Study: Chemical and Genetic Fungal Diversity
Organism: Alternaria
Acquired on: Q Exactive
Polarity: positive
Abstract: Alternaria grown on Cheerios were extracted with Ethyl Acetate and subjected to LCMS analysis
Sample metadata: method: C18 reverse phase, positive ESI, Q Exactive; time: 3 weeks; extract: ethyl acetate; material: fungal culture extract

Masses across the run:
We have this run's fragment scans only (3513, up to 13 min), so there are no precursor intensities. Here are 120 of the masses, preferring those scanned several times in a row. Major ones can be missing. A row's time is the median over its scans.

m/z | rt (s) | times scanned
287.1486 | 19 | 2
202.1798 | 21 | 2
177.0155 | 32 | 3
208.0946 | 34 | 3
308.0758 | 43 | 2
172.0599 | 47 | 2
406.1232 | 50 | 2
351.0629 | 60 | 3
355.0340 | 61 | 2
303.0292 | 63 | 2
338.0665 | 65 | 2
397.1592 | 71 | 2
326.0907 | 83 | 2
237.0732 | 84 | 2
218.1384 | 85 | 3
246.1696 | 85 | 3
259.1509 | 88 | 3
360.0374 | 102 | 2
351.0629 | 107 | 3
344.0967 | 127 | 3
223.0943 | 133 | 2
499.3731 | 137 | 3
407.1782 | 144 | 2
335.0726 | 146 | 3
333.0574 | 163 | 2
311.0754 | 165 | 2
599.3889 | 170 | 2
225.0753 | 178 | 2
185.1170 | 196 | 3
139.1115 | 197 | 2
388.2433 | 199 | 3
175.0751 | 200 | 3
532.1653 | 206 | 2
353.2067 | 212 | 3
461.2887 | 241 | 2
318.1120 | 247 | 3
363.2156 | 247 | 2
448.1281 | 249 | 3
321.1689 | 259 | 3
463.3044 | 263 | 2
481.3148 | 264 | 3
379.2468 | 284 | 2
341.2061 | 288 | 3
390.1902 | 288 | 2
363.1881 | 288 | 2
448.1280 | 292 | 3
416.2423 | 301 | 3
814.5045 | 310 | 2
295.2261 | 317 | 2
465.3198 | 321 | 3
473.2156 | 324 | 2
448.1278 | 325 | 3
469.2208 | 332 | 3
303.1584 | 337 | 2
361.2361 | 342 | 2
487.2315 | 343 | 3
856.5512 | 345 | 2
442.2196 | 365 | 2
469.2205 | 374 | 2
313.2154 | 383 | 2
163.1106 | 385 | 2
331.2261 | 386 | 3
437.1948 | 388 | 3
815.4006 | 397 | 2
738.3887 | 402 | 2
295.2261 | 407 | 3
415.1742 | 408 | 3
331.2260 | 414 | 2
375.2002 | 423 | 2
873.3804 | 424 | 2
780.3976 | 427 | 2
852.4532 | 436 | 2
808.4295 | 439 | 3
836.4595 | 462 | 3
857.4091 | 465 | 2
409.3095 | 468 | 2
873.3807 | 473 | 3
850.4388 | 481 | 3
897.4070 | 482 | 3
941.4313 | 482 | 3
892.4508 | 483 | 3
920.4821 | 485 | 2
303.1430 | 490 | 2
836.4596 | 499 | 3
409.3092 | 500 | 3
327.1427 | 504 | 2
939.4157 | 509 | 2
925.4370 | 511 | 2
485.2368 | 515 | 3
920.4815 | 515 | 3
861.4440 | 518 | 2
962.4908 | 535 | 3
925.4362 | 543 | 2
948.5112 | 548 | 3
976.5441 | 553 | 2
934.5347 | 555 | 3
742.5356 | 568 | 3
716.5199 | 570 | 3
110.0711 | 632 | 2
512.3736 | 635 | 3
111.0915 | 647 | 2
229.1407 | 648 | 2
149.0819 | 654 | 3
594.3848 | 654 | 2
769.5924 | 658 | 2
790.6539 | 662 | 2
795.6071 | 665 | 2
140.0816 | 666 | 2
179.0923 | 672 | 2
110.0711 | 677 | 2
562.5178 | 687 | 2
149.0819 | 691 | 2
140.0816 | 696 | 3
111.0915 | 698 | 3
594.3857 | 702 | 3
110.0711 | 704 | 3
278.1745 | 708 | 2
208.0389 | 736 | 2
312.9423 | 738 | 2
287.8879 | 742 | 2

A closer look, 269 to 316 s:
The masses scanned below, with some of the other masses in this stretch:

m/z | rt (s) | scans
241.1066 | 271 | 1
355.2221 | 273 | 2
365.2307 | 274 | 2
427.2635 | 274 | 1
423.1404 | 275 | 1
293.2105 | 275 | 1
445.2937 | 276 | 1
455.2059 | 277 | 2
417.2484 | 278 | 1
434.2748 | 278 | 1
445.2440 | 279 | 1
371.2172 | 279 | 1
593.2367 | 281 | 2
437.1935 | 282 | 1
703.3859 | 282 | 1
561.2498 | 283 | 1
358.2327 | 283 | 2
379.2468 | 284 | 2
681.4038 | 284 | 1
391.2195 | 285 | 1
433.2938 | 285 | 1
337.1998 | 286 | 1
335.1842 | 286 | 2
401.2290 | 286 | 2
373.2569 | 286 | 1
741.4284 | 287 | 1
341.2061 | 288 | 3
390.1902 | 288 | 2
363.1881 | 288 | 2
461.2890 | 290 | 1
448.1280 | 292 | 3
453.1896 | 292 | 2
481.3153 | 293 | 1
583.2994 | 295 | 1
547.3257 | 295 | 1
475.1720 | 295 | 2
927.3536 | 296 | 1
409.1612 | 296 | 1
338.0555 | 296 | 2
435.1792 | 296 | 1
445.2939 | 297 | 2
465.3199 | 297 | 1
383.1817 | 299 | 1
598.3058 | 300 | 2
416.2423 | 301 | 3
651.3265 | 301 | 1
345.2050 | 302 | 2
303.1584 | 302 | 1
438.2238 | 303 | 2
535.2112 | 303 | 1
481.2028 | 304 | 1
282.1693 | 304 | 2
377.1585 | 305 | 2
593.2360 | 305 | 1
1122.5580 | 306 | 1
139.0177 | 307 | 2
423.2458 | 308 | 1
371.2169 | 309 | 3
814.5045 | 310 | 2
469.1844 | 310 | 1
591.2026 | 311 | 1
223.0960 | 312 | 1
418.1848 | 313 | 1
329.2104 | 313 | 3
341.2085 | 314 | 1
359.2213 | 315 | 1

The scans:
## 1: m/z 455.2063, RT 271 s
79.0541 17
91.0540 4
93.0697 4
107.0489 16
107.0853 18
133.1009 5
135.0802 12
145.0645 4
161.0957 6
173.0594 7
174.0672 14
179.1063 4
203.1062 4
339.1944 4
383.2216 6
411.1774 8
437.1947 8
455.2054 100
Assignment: Ion formula probably C26H31O7+. (p = 0.51).
Ranked candidates for C26H30O7 [M+H]+:
- Bulgarialactone D, CCC(C)C=CC=CC=CC(=O)C=C(O)C1=C2CC3=C(COC(CO)C3)C(=O)C2(C)OC1=O, p=0.14
- CC(O)CC1=CC2=CC(=O)C3(C)OC(=O)C(C(=O)C=CC=CC=CC(C)C(C)O)C3C2=CO1 (in silico), p=0.04
- none of these, p=0.82
Annotated peaks:
- 79.0541: C6H7+
- 91.0540: C7H7+
- 93.0697: C7H9+
- 107.0489: C7H7O+
- 107.0853: C8H11+
- 133.1009: C10H13+
- 135.0802: C9H11O+
- 145.0645: C10H9O+
- 161.0957: C11H13O+
- 173.0594: C11H9O2+
- 174.0672: C11H10O2+•
- 179.1063: C11H15O2+
- 203.1062: C13H15O2+
- 339.1944: C22H27O3+
- 383.2216: C24H31O4+
- 437.1947: C26H29O6+
- 455.2054: precursor

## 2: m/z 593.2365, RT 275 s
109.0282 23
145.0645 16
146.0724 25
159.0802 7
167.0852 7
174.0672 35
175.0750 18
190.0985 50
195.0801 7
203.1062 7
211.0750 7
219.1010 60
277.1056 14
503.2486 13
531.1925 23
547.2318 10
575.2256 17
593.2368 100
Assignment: Best formula C33H36O10 as [M+H]+; not identified further.
Annotated peaks:
- 109.0282: C6H5O2+
- 145.0645: C10H9O+
- 146.0724: C10H10O+•
- 159.0802: C11H11O+
- 167.0852: C13H11+
- 174.0672: C11H10O2+•
- 175.0750: C11H11O2+
- 190.0985: C12H14O2+•
- 195.0801: C14H11O+
- 203.1062: C13H15O2+
- 211.0750: C14H11O2+
- 219.1010: C13H15O3+
- 277.1056: C15H17O5+
- 547.2318: C32H35O8+
- 575.2256: C33H35O9+
- 593.2368: precursor

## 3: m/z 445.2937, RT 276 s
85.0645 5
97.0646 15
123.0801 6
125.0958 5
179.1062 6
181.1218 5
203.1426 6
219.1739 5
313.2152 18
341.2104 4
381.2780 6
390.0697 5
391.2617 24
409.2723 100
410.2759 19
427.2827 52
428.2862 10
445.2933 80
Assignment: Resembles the [M+H]+ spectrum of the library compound (CC(CCCC(C)C1CCC2C3C(O)CC4=CC(=O)CCC4(C)C3CCC12C)C(=O)O, m/z 431.3156); the precursor differs by +O -H2. (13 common, 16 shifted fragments) Formula C27H40O5, [M+H]+. The formula is firmer than the structure.
Annotated peaks:
- 97.0646: C6H9O+
- 123.0801: C8H11O+
- 381.2780: C26H37O2+
- 391.2617: C27H35O2+
- 409.2723: C27H37O3+
- 427.2827: C27H39O4+
- 445.2933: precursor

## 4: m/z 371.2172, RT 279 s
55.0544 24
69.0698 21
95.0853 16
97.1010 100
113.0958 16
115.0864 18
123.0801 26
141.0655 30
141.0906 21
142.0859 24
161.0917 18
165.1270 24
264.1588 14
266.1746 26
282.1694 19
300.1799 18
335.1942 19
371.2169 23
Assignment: Ion formula probably C21H32NaO4+. This scan alone may not settle the call. (p = 0.60).
Annotated peaks:
- 55.0544: C4H7+
- 69.0698: C5H9+
- 95.0853: C7H11+
- 97.1010: C7H13+
- 113.0958: C7H13O+
- 123.0801: C8H11O+
- 141.0906: C8H13O2+
- 165.1270: C11H17O+
- 371.2169: precursor

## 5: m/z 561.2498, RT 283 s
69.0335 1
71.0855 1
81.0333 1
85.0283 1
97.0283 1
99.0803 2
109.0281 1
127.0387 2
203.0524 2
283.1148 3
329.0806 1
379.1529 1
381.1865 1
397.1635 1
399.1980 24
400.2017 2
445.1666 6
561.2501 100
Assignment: C24H42NaO13+; most likely C24H42O13 as [M+Na]+. No structure assigned. (p = 0.99). Likely class: Saccharolipids.
Ranked candidates for C24H42O13 [M+Na]+:
- CCC(C)CC(=O)OC1C(CO)OC(OC2(CO)OC(CO)C(O)C2O)C(OC(=O)CC(C)CC)C1O, p=0.09
- CCCCCC(=O)OC(C(=O)CCCCC)C1(OC2OC(CO)C(O)C(O)C2O)OC(CO)C(O)C1O, p=0.04
- none of these, p=0.87
Annotated peaks:
- 71.0855: C5H11+
- 85.0283: C4H5O2+
- 99.0803: C6H11O+
- 127.0387: C6H7O3+
- 203.0524: C6H12NaO6+
- 283.1148: C12H20NaO6+
- 381.1865: C18H30NaO7+
- 399.1980: C18H32NaO8+
- 445.1666: C18H30NaO11+
- 561.2501: precursor

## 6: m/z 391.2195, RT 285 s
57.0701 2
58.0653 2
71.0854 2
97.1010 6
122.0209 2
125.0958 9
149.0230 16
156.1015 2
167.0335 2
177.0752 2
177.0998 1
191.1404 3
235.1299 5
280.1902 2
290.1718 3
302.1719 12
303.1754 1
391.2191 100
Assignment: C19H32N2NaO5+; most likely C19H32N2O5 as [M+Na]+. No structure assigned. (p = 0.99).
Annotated peaks:
- 57.0701: C4H9+
- 58.0653: C3H8N+
- 71.0854: C5H11+
- 97.1010: C7H13+
- 122.0209: C4H5NNaO2+
- 125.0958: C8H13O+
- 149.0230: C8H5O3+
- 156.1015: C8H14NO2+
- 167.0335: C8H7O4+
- 177.0752: C7H13O5+
- 177.0998: C8H14N2NaO+
- 191.1404: C11H20NaO+
- 235.1299: C12H20NaO3+
- 280.1902: C16H26NO3+
- 290.1718: C15H25NNaO3+
- 302.1719: C16H25NNaO3+
- 391.2191: precursor

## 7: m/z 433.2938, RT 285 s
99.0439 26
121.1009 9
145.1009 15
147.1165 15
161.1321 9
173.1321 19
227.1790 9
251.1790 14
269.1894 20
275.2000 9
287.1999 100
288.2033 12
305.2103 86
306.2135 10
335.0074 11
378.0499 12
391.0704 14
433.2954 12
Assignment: The ion is C26H41O5+. (p = 0.99).
Annotated peaks:
- 99.0439: C5H7O2+
- 121.1009: C9H13+
- 145.1009: C11H13+
- 147.1165: C11H15+
- 161.1321: C12H17+
- 173.1321: C13H17+
- 227.1790: C17H23+
- 269.1894: C19H25O+
- 275.2000: C18H27O2+
- 287.1999: C19H27O2+
- 305.2103: C19H29O3+
- 433.2954: precursor

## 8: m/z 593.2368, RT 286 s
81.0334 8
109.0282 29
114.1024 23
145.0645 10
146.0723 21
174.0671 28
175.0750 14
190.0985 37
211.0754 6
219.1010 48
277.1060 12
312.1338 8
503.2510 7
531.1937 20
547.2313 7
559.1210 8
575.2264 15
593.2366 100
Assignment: Losses from the precursor: H2O to 575.2264, CH2O2 to 547.2313. Low-mass fragments fit 114.1024 C5H12N3+, 109.0282 C6H5O2+, 81.0334 C5H5O+. Candidate ion formulas, none certain: C34H33N4O6+, score 0.13. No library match.

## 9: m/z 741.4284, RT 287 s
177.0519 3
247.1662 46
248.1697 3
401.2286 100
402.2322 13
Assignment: Candidate ion formulas, none certain: C39H62N2NaO10+, score 0.32. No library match.

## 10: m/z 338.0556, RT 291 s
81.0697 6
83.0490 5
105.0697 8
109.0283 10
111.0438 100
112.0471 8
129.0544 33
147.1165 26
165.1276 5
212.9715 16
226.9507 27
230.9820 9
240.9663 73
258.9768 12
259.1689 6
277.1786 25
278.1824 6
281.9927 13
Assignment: Reads as inorganic or metal-containing ion. This scan alone may not settle the call. (p = 0.78)

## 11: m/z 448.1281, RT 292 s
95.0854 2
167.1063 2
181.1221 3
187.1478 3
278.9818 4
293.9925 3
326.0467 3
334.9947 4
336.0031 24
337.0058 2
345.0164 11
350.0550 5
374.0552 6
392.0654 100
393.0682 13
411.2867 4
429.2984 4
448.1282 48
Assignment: Reads as metal adduct ion. (p = 0.50)

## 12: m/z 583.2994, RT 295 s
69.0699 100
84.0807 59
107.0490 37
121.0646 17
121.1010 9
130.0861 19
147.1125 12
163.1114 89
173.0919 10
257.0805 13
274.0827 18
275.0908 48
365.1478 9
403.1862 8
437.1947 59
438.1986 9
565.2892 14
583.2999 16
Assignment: Ion formula probably C32H43N2O8+. (p = 0.78).
Annotated peaks:
- 69.0699: C5H9+
- 84.0807: C5H10N+
- 107.0490: C7H7O+
- 121.0646: C8H9O+
- 121.1010: C9H13+
- 130.0861: C6H12NO2+
- 147.1125: C6H15N2O2+
- 163.1114: C11H15O+
- 173.0919: C7H13N2O3+
- 257.0805: C15H13O4+
- 274.0827: C15H14O5+•
- 275.0908: C15H15O5+
- 365.1478: C21H21N2O4+
- 403.1862: C21H27N2O6+
- 437.1947: C26H29O6+
- 565.2892: C32H41N2O7+
- 583.2999: precursor

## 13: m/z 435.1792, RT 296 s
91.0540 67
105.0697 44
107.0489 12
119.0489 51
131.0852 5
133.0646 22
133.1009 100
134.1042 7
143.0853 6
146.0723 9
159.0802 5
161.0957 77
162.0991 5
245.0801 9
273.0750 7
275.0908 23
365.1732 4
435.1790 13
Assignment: Ion formula probably C26H27O6+. (p = 0.61).
Annotated peaks:
- 91.0540: C7H7+
- 105.0697: C8H9+
- 107.0489: C7H7O+
- 119.0489: C8H7O+
- 131.0852: C10H11+
- 133.0646: C9H9O+
- 133.1009: C10H13+
- 143.0853: C11H11+
- 159.0802: C11H11O+
- 161.0957: C11H13O+
- 245.0801: C14H13O4+
- 273.0750: C15H13O5+
- 275.0908: C15H15O5+
- 365.1732: C23H25O4+
- 435.1790: precursor

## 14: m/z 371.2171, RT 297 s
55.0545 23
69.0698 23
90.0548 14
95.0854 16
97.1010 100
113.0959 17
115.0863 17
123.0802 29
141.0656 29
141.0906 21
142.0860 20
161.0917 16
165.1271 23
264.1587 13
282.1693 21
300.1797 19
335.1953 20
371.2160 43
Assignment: C21H32NaO4+; most likely C21H32O4 as [M+Na]+. No structure assigned. This scan alone may not settle the call. (p = 0.74).
Annotated peaks:
- 55.0545: C4H7+
- 69.0698: C5H9+
- 95.0854: C7H11+
- 97.1010: C7H13+
- 113.0959: C7H13O+
- 123.0802: C8H11O+
- 141.0906: C8H13O2+
- 165.1271: C11H17O+
- 371.2160: precursor

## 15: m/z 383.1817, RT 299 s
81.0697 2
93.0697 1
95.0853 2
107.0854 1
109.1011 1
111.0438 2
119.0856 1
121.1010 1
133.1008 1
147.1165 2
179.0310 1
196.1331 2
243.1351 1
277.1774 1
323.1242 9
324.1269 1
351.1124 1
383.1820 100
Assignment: C21H28NaO5+; most likely C21H28O5 as [M+Na]+. No structure assigned. (p = 0.98).
Ranked candidates for C21H28O5 [M+Na]+:
- Guignardone L, COC1CC(O)C2=C(CC3C(C(C)=CC=CC(C)=O)CCC3(C)O2)C1=O, p=0.07
- CC1CC(=O)C2=C(O1)OC1(C)CCC3C(C)(C)C4OC4C(=O)C3(C)C1C2, p=0.05
- CC1CC2=C(CC3C(C)(CCC4C(C)(C)C5OC5C(=O)C34C)O2)C(=O)O1, p=0.03
- none of these, p=0.85
Annotated peaks:
- 81.0697: C6H9+
- 93.0697: C7H9+
- 95.0853: C7H11+
- 107.0854: C8H11+
- 109.1011: C8H13+
- 111.0438: C6H7O2+
- 119.0856: C9H11+
- 121.1010: C9H13+
- 133.1008: C10H13+
- 147.1165: C11H15+
- 179.0310: C7H8NaO4+
- 243.1351: C14H20NaO2+
- 323.1242: C18H20NaO4+
- 383.1820: precursor

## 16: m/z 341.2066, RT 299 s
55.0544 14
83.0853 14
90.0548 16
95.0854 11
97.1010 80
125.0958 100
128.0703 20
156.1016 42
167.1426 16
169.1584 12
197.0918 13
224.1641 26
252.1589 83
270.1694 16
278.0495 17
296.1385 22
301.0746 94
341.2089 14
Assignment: Ion formula probably C17H29N2O5+. (p = 0.81).
Annotated peaks:
- 55.0544: C4H7+
- 83.0853: C6H11+
- 90.0548: C3H8NO2+
- 95.0854: C7H11+
- 97.1010: C7H13+
- 125.0958: C8H13O+
- 128.0703: C6H10NO2+
- 156.1016: C8H14NO2+
- 167.1426: C11H19O+
- 169.1584: C11H21O+
- 197.0918: C9H13N2O3+
- 224.1641: C13H22NO2+
- 252.1589: C14H22NO3+
- 270.1694: C14H24NO4+
- 341.2089: precursor

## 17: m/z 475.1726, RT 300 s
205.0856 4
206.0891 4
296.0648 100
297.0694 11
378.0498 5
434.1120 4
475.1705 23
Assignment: Ion formula probably C26H28NaO7+. (p = 0.57).
Annotated peaks:
- 296.0648: C15H13NaO5+•
- 475.1705: precursor

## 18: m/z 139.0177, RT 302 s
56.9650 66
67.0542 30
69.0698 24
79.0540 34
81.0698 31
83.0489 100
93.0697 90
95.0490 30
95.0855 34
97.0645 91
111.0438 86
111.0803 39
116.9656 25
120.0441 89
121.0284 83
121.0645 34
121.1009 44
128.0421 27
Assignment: Reads as calcium adduct ion (CaC4H7N2O+). This scan alone may not settle the call. (p = 0.77)

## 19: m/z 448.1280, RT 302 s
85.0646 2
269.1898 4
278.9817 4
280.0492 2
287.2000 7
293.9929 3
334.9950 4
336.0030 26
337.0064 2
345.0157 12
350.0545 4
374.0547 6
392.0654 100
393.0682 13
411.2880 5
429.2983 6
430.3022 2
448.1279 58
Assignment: Reads as metal adduct ion. (p = 0.50)

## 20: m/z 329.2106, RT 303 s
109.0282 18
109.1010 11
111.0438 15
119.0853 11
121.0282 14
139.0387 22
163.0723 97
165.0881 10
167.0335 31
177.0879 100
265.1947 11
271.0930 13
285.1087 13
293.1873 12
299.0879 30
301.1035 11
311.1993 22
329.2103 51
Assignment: Ion formula probably C21H29O3+. Much of the strong signal is not assigned to this ion.

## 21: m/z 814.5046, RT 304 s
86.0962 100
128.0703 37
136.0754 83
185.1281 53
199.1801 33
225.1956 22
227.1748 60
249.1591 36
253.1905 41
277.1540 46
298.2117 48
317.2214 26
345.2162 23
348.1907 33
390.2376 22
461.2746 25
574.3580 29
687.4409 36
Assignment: Low-mass fragments fit 136.0754 C8H10NO+, 128.0703 C6H10NO2+, 86.0962 C5H12N+. No confident formula. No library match.

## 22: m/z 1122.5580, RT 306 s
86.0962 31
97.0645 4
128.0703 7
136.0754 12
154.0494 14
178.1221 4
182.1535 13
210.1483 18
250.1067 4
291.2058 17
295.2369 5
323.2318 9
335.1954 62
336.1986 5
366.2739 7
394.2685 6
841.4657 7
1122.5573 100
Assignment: Low-mass fragments fit 154.0494 C7H8NO3+, 136.0754 C8H10NO+, 128.0703 C6H10NO2+, 97.0645 C6H9O+, 86.0962 C5H12N+. No confident formula. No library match.

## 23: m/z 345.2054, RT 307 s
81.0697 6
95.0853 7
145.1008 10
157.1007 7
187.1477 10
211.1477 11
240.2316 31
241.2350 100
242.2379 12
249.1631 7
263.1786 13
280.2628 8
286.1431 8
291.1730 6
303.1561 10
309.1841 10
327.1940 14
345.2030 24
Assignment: C21H29O4+; most likely C21H28O4 as [M+H]+. No structure assigned. Much of the strong signal is not assigned to this ion.

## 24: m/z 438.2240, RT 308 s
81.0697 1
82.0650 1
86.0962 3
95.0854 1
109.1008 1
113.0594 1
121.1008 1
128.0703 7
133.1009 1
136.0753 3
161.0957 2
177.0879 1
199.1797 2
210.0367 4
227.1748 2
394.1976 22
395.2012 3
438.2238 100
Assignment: C24H33NNaO5+; most likely C24H33NO5 as [M+Na]+. No structure assigned. This scan alone may not settle the call. (p = 0.87).
Annotated peaks:
- 81.0697: C6H9+
- 82.0650: C5H8N+
- 86.0962: C5H12N+
- 95.0854: C7H11+
- 109.1008: C8H13+
- 113.0594: C6H9O2+
- 121.1008: C9H13+
- 128.0703: C6H10NO2+
- 133.1009: C10H13+
- 136.0753: C8H10NO+
- 161.0957: C11H13O+
- 177.0879: C9H14NaO2+
- 210.0367: C7H9NNaO5+
- 394.1976: C22H29NNaO4+
- 438.2238: precursor

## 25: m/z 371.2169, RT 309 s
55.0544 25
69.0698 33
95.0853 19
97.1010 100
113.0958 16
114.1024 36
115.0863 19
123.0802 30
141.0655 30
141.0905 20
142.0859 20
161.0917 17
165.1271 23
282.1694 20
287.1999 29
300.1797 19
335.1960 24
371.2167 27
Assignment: Ion formula probably C21H32NaO4+. This ion alone may not settle the call. (p = 0.72).
Annotated peaks:
- 55.0544: C4H7+
- 69.0698: C5H9+
- 95.0853: C7H11+
- 97.1010: C7H13+
- 113.0958: C7H13O+
- 123.0802: C8H11O+
- 141.0905: C8H13O2+
- 165.1271: C11H17O+
- 287.1999: C19H27O2+
- 371.2167: precursor

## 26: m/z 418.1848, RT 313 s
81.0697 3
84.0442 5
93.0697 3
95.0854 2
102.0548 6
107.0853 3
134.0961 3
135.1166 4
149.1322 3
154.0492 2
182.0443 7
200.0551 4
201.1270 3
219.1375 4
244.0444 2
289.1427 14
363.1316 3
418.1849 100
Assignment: C22H28NO7+; most likely C22H27NO7 as [M+H]+. No structure assigned. (p = 0.85).
Annotated peaks:
- 81.0697: C6H9+
- 84.0442: C4H6NO+
- 93.0697: C7H9+
- 95.0854: C7H11+
- 102.0548: C4H8NO2+
- 107.0853: C8H11+
- 134.0961: C9H12N+
- 135.1166: C10H15+
- 149.1322: C11H17+
- 154.0492: C7H8NO3+
- 182.0443: C8H8NO4+
- 200.0551: C8H10NO5+
- 201.1270: C14H17O+
- 219.1375: C14H19O2+
- 244.0444: C9H10NO7+
- 289.1427: C17H21O4+
- 363.1316: C18H21NO7+•
- 418.1849: precursor

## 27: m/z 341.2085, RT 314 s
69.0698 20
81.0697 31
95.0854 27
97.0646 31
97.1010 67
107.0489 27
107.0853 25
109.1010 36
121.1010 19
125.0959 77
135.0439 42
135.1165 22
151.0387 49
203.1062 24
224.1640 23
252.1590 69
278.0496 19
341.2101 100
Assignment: Ion formula probably C20H30NaO3+. May be an in-source fragment. (p = 0.86).
Annotated peaks:
- 69.0698: C5H9+
- 81.0697: C6H9+
- 95.0854: C7H11+
- 97.0646: C6H9O+
- 97.1010: C7H13+
- 107.0489: C7H7O+
- 107.0853: C8H11+
- 109.1010: C8H13+
- 121.1010: C9H13+
- 125.0959: C8H13O+
- 135.0439: C8H7O2+
- 135.1165: C10H15+
- 151.0387: C8H7O3+
- 203.1062: C13H15O2+
- 341.2101: precursor

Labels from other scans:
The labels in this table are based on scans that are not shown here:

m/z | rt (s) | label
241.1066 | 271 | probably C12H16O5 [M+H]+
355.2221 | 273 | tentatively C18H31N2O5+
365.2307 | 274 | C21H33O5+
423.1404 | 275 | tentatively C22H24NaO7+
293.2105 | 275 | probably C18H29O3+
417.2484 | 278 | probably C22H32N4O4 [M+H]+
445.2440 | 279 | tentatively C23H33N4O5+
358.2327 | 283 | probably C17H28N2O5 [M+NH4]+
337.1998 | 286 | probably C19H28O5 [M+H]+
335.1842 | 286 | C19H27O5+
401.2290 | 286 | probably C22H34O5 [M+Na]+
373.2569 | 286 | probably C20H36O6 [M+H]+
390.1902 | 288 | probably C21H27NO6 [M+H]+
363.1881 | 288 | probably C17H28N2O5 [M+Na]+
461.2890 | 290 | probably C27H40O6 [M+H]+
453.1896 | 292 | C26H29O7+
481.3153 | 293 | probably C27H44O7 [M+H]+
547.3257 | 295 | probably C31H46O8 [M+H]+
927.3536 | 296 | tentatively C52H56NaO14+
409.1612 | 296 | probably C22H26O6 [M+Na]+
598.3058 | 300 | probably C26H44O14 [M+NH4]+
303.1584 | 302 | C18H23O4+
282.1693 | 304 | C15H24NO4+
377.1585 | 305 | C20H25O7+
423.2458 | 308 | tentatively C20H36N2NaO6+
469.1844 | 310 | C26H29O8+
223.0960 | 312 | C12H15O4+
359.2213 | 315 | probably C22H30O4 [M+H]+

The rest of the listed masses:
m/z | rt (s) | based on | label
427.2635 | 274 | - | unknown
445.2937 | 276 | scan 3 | probably C27H40O5 [M+H]+
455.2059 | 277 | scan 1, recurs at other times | tentatively C26H31O7+ (perhaps background, or a peak's tail)
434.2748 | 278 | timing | probably [M+NH4]+ of the molecule that gives 417.2484 (C22H32N4O4)
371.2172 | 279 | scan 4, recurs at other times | tentatively C21H32NaO4+ (perhaps background, or a peak's tail)
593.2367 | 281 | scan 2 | probably C33H36O10 [M+H]+
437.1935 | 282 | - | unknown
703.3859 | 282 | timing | probably [2M+Na]+ of the molecule that gives 358.2327 (C17H28N2O5)
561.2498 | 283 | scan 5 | probably C24H42O13 [M+Na]+
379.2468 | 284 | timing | probably [M+H]+ of the molecule that gives 401.2290 (C22H34O5)
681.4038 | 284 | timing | probably [2M+H]+ of the molecule that gives 358.2327 (C17H28N2O5)
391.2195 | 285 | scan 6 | probably C19H32N2O5 [M+Na]+
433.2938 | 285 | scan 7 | C26H41O5+
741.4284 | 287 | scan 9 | unknown
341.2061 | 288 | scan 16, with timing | probably [M+H]+ of the molecule that gives 363.1881 (C17H28N2O5)
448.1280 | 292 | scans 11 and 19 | probably a metal adduct ion
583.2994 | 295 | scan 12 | tentatively C32H43N2O8+
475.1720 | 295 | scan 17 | tentatively C26H28NaO7+
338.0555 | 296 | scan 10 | probably an inorganic or metal-containing ion
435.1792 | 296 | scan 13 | tentatively C26H27O6+
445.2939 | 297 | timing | probably [M+H-2H2O]+ of the molecule that gives 481.3153 (C27H44O7)
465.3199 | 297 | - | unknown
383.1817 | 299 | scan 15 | probably C21H28O5 [M+Na]+
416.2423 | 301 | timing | probably [M+H]+ of the molecule that gives 438.2238 (C24H33NO5)
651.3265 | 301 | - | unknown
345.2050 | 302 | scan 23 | probably C21H28O4 [M+H]+ (the spectrum may be mixed)
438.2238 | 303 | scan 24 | probably C24H33NO5 [M+Na]+
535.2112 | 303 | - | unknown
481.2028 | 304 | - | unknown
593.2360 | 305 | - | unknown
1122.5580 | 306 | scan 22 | unknown
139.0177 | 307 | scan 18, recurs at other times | probably a calcium adduct ion (perhaps background, or a peak's tail)
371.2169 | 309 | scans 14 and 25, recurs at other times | probably C21H32O4 [M+Na]+ (perhaps background, or a peak's tail)
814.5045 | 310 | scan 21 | unknown
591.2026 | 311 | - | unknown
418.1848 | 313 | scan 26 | probably C22H27NO7 [M+H]+
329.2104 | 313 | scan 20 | tentatively C21H29O3+ (the spectrum may be mixed)
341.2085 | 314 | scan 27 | tentatively C20H30NaO3+

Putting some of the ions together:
- At 278 s, 2 masses probably come from one molecule, C22H32N4O4: 417.2484 [M+H]+ and 434.2748 [M+NH4]+.
- At 283 s, 3 masses probably come from one molecule, C17H28N2O5: 358.2327 [M+NH4]+, 681.4038 [2M+H]+ and 703.3859 [2M+Na]+.
- At 286 s, 2 masses probably come from one molecule, C22H34O5: 401.2290 [M+Na]+ and 379.2468 [M+H]+.
- At 288 s, 2 masses probably come from one molecule, C17H28N2O5: 363.1881 [M+Na]+ and 341.2061 [M+H]+.
- At 293 s, 2 masses probably come from one molecule, C27H44O7: 481.3153 [M+H]+ and 445.2939 [M+H-2H2O]+.
- At 303 s, 2 masses probably come from one molecule, C24H33NO5: 438.2238 [M+Na]+ and 416.2423 [M+H]+.